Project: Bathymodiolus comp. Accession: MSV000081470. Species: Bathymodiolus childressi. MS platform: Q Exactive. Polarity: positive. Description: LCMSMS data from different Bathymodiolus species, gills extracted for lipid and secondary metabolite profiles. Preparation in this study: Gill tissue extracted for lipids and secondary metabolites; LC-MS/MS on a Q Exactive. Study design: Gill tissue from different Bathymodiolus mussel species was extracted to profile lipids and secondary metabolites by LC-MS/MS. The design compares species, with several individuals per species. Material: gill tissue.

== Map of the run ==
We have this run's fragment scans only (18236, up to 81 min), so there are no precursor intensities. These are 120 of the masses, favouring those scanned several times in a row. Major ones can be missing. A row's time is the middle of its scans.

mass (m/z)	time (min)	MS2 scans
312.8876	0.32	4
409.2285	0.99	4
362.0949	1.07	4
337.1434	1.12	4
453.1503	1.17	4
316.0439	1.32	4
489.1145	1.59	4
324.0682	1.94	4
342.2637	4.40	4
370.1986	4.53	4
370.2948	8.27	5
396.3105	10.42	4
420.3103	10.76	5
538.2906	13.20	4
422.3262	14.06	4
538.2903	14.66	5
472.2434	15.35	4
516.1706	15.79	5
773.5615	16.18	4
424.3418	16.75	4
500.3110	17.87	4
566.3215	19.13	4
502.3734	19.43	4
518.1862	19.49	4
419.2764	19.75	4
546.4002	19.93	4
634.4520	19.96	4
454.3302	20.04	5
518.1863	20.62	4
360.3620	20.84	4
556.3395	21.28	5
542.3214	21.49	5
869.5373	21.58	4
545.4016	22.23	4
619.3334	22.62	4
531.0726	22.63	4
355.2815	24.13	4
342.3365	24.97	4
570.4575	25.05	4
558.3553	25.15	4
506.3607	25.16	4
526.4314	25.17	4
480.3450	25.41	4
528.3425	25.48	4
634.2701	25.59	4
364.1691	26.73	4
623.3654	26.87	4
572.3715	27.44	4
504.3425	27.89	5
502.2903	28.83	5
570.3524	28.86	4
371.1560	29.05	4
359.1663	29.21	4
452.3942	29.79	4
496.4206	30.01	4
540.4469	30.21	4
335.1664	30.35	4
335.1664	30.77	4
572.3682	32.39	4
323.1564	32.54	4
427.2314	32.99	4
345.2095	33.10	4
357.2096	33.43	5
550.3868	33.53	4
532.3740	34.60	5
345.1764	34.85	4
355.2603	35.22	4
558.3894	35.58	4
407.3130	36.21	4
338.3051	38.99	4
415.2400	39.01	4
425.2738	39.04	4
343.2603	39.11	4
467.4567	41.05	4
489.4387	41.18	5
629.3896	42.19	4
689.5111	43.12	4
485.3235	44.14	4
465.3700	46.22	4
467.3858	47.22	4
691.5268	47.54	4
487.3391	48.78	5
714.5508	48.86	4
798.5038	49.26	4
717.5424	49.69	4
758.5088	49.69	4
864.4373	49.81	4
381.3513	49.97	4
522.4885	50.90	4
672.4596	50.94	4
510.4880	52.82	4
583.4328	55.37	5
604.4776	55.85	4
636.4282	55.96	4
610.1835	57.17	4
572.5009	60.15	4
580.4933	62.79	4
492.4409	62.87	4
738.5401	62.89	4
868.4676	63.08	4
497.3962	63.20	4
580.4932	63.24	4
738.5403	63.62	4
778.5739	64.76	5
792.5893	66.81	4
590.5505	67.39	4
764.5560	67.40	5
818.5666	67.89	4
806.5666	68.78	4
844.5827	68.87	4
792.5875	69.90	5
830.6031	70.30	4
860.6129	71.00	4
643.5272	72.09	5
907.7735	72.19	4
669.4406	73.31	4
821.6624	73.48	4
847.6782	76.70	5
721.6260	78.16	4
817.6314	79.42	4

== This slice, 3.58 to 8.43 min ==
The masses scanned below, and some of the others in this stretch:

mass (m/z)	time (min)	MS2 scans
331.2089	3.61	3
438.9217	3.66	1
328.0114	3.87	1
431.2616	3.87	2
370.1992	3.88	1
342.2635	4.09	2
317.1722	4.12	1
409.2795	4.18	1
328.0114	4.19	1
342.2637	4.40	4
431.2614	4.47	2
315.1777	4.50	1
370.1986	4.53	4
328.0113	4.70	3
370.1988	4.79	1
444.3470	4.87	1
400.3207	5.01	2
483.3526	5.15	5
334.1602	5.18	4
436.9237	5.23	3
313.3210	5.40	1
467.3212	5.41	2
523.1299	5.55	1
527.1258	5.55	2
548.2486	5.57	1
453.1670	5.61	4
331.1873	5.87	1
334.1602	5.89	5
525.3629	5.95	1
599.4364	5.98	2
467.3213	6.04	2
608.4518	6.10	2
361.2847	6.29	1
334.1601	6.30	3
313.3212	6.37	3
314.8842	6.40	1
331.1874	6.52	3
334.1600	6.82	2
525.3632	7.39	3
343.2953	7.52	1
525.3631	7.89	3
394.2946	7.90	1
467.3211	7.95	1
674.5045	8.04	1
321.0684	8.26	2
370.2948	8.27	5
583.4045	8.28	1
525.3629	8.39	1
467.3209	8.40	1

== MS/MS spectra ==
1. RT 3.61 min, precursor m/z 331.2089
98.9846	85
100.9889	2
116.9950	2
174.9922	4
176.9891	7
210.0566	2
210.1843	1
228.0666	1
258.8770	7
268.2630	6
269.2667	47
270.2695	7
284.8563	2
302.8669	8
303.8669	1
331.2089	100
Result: Ion C15H32NaO6+, likely [M+Na]+ of C15H32O6; structure open. Estimated probability 0.92. Class: Organooxygen compounds. This ion alone may not settle the call.

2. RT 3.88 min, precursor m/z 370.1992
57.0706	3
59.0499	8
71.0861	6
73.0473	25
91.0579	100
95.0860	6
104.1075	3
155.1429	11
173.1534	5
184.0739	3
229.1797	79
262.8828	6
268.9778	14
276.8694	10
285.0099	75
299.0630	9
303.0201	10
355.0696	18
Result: lysophosphatidylethanolamine; LPE 10:0; C15H32NO7P; [M+H]+.
Peak formulas, by exact mass:
- 229.1797: C13H25O3+
- 173.1534: C10H21O2+
- 155.1429: C10H19O+
- 95.0860: C7H11+
- 71.0861: C5H11+
- 59.0499: C3H7O+

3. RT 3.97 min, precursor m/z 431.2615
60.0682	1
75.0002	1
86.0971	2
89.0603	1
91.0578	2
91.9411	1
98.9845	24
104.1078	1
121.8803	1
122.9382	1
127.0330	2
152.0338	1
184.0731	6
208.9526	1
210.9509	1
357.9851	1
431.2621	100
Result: Composition C20H40NaO8+; not identified further. This ion alone may not settle the call. Estimated probability 0.91.
Peak formulas, by exact mass:
- 431.2621: C20H40NaO8+ (precursor)
- 89.0603: C4H9O2+

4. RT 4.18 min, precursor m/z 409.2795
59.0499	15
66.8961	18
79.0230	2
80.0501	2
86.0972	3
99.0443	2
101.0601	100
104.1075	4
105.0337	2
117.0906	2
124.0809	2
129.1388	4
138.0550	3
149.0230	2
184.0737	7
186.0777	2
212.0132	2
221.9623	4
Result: Composition C20H41O8+; not identified further. Estimated probability 0.92.
Structure candidates for C20H40O8 [M+H]+, most likely first:
- 0.11 CC(=O)OCC(C)OCC(C)OCC(C)OCC(C)OCC(C)OCC(C)O (in silico)
- 0.08 CC(=O)OC(C)COC(C)COC(C)COC(C)COC(C)COC(C)CO (in silico)
- 0.81 none of these
Peak formulas, by exact mass:
- 101.0601: C5H9O2+
- 59.0499: C3H7O+

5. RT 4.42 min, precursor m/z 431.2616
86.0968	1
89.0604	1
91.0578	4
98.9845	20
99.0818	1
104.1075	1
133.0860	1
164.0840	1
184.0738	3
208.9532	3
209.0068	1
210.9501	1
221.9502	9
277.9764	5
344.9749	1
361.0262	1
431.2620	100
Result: Composition C20H40NaO8+; not identified further. This ion alone may not settle the call. Estimated probability 0.91.
Peak formulas, by exact mass:
- 431.2620: C20H40NaO8+ (precursor)
- 133.0860: C6H13O3+

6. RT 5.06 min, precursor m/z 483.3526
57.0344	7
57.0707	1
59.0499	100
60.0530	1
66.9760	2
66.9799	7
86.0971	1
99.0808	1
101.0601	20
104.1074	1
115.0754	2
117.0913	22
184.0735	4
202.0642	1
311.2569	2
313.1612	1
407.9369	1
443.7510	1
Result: [M+H]+ of C24H50O9; best candidate, uncertain: PPG (8), CC(O)COC(C)COC(C)COC(C)COC(C)COC(C)COC(C)COC(C)CO. Estimated probability 0.58.
Structure candidates for C24H50O9 [M+H]+, most likely first:
- 0.58 PPG (8), CC(O)COC(C)COC(C)COC(C)COC(C)COC(C)COC(C)COC(C)CO
- 0.42 none of these
Peak formulas, by exact mass:
- 117.0913: C6H13O2+
- 101.0601: C5H9O2+
- 59.0499: C3H7O+
- 57.0344: C3H5O+

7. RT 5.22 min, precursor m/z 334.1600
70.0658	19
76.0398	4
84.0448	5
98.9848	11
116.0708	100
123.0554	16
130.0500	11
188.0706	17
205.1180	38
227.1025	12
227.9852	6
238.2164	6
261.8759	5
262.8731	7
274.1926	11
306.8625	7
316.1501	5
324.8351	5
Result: Ion formula probably C13H24N3O7+. Estimated probability 0.64.
Peak formulas, by exact mass:
- 227.1025: C10H15N2O4+
- 205.1180: C8H17N2O4+
- 188.0706: C11H10NO2+
- 130.0500: C5H8NO3+
- 123.0554: C6H7N2O+
- 116.0708: C5H10NO2+
- 84.0448: C4H6NO+
- 70.0658: C4H8N+

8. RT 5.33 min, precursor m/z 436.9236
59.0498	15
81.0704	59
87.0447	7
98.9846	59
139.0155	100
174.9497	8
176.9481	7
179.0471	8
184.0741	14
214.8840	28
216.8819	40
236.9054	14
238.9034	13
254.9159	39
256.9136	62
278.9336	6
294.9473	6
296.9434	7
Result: Reads as inorganic or metal-containing ion. Estimated probability 0.80.

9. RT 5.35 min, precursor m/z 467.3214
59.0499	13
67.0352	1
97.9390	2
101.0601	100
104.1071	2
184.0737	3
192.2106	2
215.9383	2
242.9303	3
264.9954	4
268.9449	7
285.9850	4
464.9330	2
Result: Formula candidates: C23H47O9+, score 0.09. By mass alone: 101.0601 C5H9O2+.

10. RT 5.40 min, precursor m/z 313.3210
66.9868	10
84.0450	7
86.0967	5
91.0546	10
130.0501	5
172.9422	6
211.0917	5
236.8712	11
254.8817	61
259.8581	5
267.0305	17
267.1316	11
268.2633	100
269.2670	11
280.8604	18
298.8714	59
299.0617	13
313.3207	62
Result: Tentatively N-[3-(dimethylamino)propyl]tetradecanamide, CCCCCCCCCCCCCC(=O)NCCCN(C)C or a related isomer (C19H40N2O, [M+H]+).

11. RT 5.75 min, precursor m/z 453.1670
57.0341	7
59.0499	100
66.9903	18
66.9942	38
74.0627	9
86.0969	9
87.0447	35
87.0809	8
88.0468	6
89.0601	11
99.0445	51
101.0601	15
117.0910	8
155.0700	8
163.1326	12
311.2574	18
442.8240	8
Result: By mass alone: 117.0910 C6H13O2+, 101.0601 C5H9O2+, 99.0445 C5H7O2+, 89.0601 C4H9O2+, 87.0809 C5H11O+, 87.0447 C4H7O2+, 86.0969 C5H12N+, 57.0341 C3H5O+.

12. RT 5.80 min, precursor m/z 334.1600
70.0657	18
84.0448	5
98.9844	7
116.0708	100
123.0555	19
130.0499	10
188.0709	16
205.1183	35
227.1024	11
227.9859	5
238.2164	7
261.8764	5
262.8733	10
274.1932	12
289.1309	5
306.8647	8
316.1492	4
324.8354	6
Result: Ion formula probably C13H24N3O7+. Estimated probability 0.64.
Peak formulas, by exact mass:
- 227.1024: C10H15N2O4+
- 205.1183: C8H17N2O4+
- 188.0709: C11H10NO2+
- 130.0499: C5H8NO3+
- 123.0555: C6H7N2O+
- 116.0708: C5H10NO2+
- 84.0448: C4H6NO+
- 70.0657: C4H8N+

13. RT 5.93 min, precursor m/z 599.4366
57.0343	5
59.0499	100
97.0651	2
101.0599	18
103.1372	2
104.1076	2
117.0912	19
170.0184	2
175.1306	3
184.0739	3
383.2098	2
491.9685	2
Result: Tentatively CC(O)COC(C)COC(C)COC(C)COC(C)COCC(C)OCC(C)OCC(C)OCC(C)OCC(C)O or a related isomer (C30H62O11, [M+H]+). Estimated probability 0.52. Class: Organooxygen compounds.
Peak formulas, by exact mass:
- 117.0912: C6H13O2+
- 101.0599: C5H9O2+
- 59.0499: C3H7O+
- 57.0343: C3H5O+

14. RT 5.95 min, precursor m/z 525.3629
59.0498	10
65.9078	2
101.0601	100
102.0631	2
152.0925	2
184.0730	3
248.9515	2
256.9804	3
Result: Ion formula probably C26H53O10+. Estimated probability 0.90.
Peak formulas, by exact mass:
- 101.0601: C5H9O2+
- 59.0498: C3H7O+

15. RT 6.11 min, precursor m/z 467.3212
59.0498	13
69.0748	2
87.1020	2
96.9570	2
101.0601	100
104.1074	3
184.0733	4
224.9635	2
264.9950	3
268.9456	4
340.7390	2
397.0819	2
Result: Ion formula probably C23H47O9+. Estimated probability 0.52.
Structure candidates for C23H46O9 [M+H]+, most likely first:
- 0.11 CC(=O)OC(C)COC(C)COC(C)COC(C)COC(C)COC(C)COC(C)CO (in silico)
- 0.89 none of these
Peak formulas, by exact mass:
- 101.0601: C5H9O2+
- 59.0498: C3H7O+

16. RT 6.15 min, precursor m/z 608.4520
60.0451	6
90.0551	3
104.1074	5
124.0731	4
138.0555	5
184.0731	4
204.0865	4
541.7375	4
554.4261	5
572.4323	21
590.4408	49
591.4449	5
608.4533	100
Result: Ion formula probably C35H62NO7+.

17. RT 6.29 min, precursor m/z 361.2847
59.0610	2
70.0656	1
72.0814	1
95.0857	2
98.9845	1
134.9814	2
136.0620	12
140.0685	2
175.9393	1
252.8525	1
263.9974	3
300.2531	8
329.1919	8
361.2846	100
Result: By mass alone: 136.0620 C5H6N5+, 95.0857 C7H11+, 72.0814 C4H10N+, 70.0656 C4H8N+, 59.0610 C2H7N2+. Commonly read as 136.0620 (protonated adenine), though other structures fit.

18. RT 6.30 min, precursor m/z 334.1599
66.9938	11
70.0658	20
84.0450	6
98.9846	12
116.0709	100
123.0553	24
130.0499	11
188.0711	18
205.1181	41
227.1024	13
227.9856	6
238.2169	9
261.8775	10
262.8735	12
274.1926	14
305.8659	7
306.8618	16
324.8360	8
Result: Ion formula probably C13H24N3O7+. Estimated probability 0.64.
Peak formulas, by exact mass:
- 227.1024: C10H15N2O4+
- 205.1181: C8H17N2O4+
- 188.0711: C11H10NO2+
- 130.0499: C5H8NO3+
- 123.0553: C6H7N2O+
- 116.0709: C5H10NO2+
- 84.0450: C4H6NO+
- 70.0658: C4H8N+

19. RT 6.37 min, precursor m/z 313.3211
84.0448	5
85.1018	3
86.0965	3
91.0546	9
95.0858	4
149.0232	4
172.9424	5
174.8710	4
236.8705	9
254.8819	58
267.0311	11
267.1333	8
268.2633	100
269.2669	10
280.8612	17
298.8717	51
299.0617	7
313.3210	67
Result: Likely N-[3-(dimethylamino)propyl]tetradecanamide, CCCCCCCCCCCCCC(=O)NCCCN(C)C or a close isomer (C19H40N2O, [M+H]+).

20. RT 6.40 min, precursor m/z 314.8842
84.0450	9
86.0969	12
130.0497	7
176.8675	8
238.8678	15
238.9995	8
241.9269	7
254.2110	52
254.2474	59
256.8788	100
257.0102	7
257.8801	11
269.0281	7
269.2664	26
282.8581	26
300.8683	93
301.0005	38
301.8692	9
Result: Reads as inorganic or metal-containing ion. Estimated probability 0.80.

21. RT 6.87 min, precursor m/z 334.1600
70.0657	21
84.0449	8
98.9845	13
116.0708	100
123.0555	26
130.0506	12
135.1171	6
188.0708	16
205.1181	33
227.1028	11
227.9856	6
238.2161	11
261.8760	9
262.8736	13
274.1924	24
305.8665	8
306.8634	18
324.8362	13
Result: Ion formula probably C13H24N3O7+. Estimated probability 0.64.
Peak formulas, by exact mass:
- 227.1028: C10H15N2O4+
- 205.1181: C8H17N2O4+
- 188.0708: C11H10NO2+
- 135.1171: C10H15+
- 130.0506: C5H8NO3+
- 123.0555: C6H7N2O+
- 116.0708: C5H10NO2+
- 84.0449: C4H6NO+
- 70.0657: C4H8N+

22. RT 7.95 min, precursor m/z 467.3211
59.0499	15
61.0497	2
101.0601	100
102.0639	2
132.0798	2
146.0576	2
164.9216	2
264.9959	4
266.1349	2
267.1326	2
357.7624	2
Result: Ion formula probably C23H47O9+. Estimated probability 0.52.
Structure candidates for C23H46O9 [M+H]+, most likely first:
- 0.11 CC(=O)OC(C)COC(C)COC(C)COC(C)COC(C)COC(C)COC(C)CO (in silico)
- 0.89 none of these
Peak formulas, by exact mass:
- 101.0601: C5H9O2+
- 59.0499: C3H7O+

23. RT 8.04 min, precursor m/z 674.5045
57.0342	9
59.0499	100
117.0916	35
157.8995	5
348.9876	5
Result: [M+NH4]+ of C33H68O12; best candidate, uncertain: PPG (11), CC(O)COC(C)COC(C)COC(C)COC(C)COC(C)COC(C)COC(C)COC(C)COC(C)COC(C)CO. This ion alone may not settle the call. Estimated probability 0.52.
Peak formulas, by exact mass:
- 117.0916: C6H13O2+
- 59.0499: C3H7O+
- 57.0342: C3H5O+

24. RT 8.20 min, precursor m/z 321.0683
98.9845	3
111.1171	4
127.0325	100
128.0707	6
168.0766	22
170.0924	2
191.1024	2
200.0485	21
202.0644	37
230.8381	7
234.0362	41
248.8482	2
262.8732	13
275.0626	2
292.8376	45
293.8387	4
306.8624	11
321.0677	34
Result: Ion C10H17N4O4S2+, likely [M+H]+ of C10H16N4O4S2; structure open. Estimated probability 0.88.
Structure candidates for C10H16N4O4S2 [M+H]+, most likely first:
- 0.21 Cn1cnc(SSCC(N)C(=O)O)c1CC(N)C(=O)O (in silico)
- 0.79 none of these
Peak formulas, by exact mass:
- 321.0677: C10H17N4O4S2+ (precursor)
- 202.0644: C7H12N3O2S+
- 200.0485: C7H10N3O2S+
- 168.0766: C7H10N3O2+
- 128.0707: C6H10NO2+
- 127.0325: C5H7N2S+

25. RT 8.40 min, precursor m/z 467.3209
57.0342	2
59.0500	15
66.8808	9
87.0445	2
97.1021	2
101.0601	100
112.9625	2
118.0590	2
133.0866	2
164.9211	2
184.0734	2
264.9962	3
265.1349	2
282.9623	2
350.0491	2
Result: Ion formula probably C23H47O9+. Estimated probability 0.52.
Structure candidates for C23H46O9 [M+H]+, most likely first:
- 0.11 CC(=O)OC(C)COC(C)COC(C)COC(C)COC(C)COC(C)COC(C)CO (in silico)
- 0.89 none of these
Peak formulas, by exact mass:
- 101.0601: C5H9O2+
- 59.0500: C3H7O+

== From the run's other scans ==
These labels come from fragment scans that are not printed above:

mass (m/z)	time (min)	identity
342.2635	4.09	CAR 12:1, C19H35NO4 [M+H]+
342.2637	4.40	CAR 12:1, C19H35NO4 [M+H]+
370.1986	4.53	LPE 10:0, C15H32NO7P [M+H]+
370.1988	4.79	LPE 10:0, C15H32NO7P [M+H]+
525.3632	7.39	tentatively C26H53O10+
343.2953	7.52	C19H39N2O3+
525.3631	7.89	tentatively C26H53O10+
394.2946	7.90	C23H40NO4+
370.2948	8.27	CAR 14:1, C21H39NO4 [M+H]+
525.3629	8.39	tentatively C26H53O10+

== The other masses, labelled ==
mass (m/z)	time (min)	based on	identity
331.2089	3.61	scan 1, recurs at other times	probably C15H32O6 [M+Na]+ (perhaps background, or a peak's tail)
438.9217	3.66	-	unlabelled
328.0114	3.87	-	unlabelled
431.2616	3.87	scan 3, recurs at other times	probably C20H40NaO8+ (perhaps background, or a peak's tail)
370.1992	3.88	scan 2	LPE 10:0, C15H32NO7P [M+H]+
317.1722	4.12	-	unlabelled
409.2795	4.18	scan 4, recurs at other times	C20H41O8+ (perhaps background, or a peak's tail)
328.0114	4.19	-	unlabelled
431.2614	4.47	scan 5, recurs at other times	probably C20H40NaO8+ (perhaps background, or a peak's tail)
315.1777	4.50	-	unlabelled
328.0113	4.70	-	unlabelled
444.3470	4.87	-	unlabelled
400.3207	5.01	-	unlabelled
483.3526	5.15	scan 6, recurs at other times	tentatively PPG (8), C24H50O9 [M+H]+, usually a lab contaminant (perhaps background, or a peak's tail)
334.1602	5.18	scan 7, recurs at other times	tentatively C13H24N3O7+ (perhaps background, or a peak's tail)
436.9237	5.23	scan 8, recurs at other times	probably an inorganic or metal-containing ion (perhaps background, or a peak's tail)
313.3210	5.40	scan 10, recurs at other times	tentatively N-[3-(dimethylamino)propyl]tetradecanamide or an isomer, C19H40N2O [M+H]+, usually a lab contaminant (perhaps background, or a peak's tail)
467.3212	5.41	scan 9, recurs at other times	unlabelled (perhaps background, or a peak's tail)
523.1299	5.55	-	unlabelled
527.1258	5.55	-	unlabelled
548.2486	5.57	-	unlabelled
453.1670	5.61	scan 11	unlabelled
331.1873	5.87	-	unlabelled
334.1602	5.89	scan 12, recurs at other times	tentatively C13H24N3O7+ (perhaps background, or a peak's tail)
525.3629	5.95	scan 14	tentatively C26H53O10+
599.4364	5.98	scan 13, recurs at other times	tentatively CC(O)COC(C)COC(C)COC(C)COC(C)COCC(C)OCC(C)OCC(C)OCC(C)OCC(C)O or an isomer, C30H62O11 [M+H]+, usually a lab contaminant (perhaps background, or a peak's tail)
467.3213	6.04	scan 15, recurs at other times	tentatively C23H47O9+ (perhaps background, or a peak's tail)
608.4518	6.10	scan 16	tentatively C35H62NO7+
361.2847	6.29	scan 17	unlabelled
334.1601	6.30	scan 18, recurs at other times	tentatively C13H24N3O7+ (perhaps background, or a peak's tail)
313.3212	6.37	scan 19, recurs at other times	likely N-[3-(dimethylamino)propyl]tetradecanamide or an isomer, C19H40N2O [M+H]+, usually a lab contaminant (perhaps background, or a peak's tail)
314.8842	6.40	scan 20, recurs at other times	probably an inorganic or metal-containing ion (perhaps background, or a peak's tail)
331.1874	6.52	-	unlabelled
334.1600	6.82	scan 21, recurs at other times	tentatively C13H24N3O7+ (perhaps background, or a peak's tail)
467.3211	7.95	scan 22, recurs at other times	tentatively C23H47O9+ (perhaps background, or a peak's tail)
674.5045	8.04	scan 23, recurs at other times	tentatively PPG (11), C33H68O12 [M+NH4]+, usually a lab contaminant (perhaps background, or a peak's tail)
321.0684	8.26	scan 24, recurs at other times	probably C10H16N4O4S2 [M+H]+ (perhaps background, or a peak's tail)
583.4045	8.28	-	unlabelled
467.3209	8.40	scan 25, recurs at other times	tentatively C23H47O9+ (perhaps background, or a peak's tail)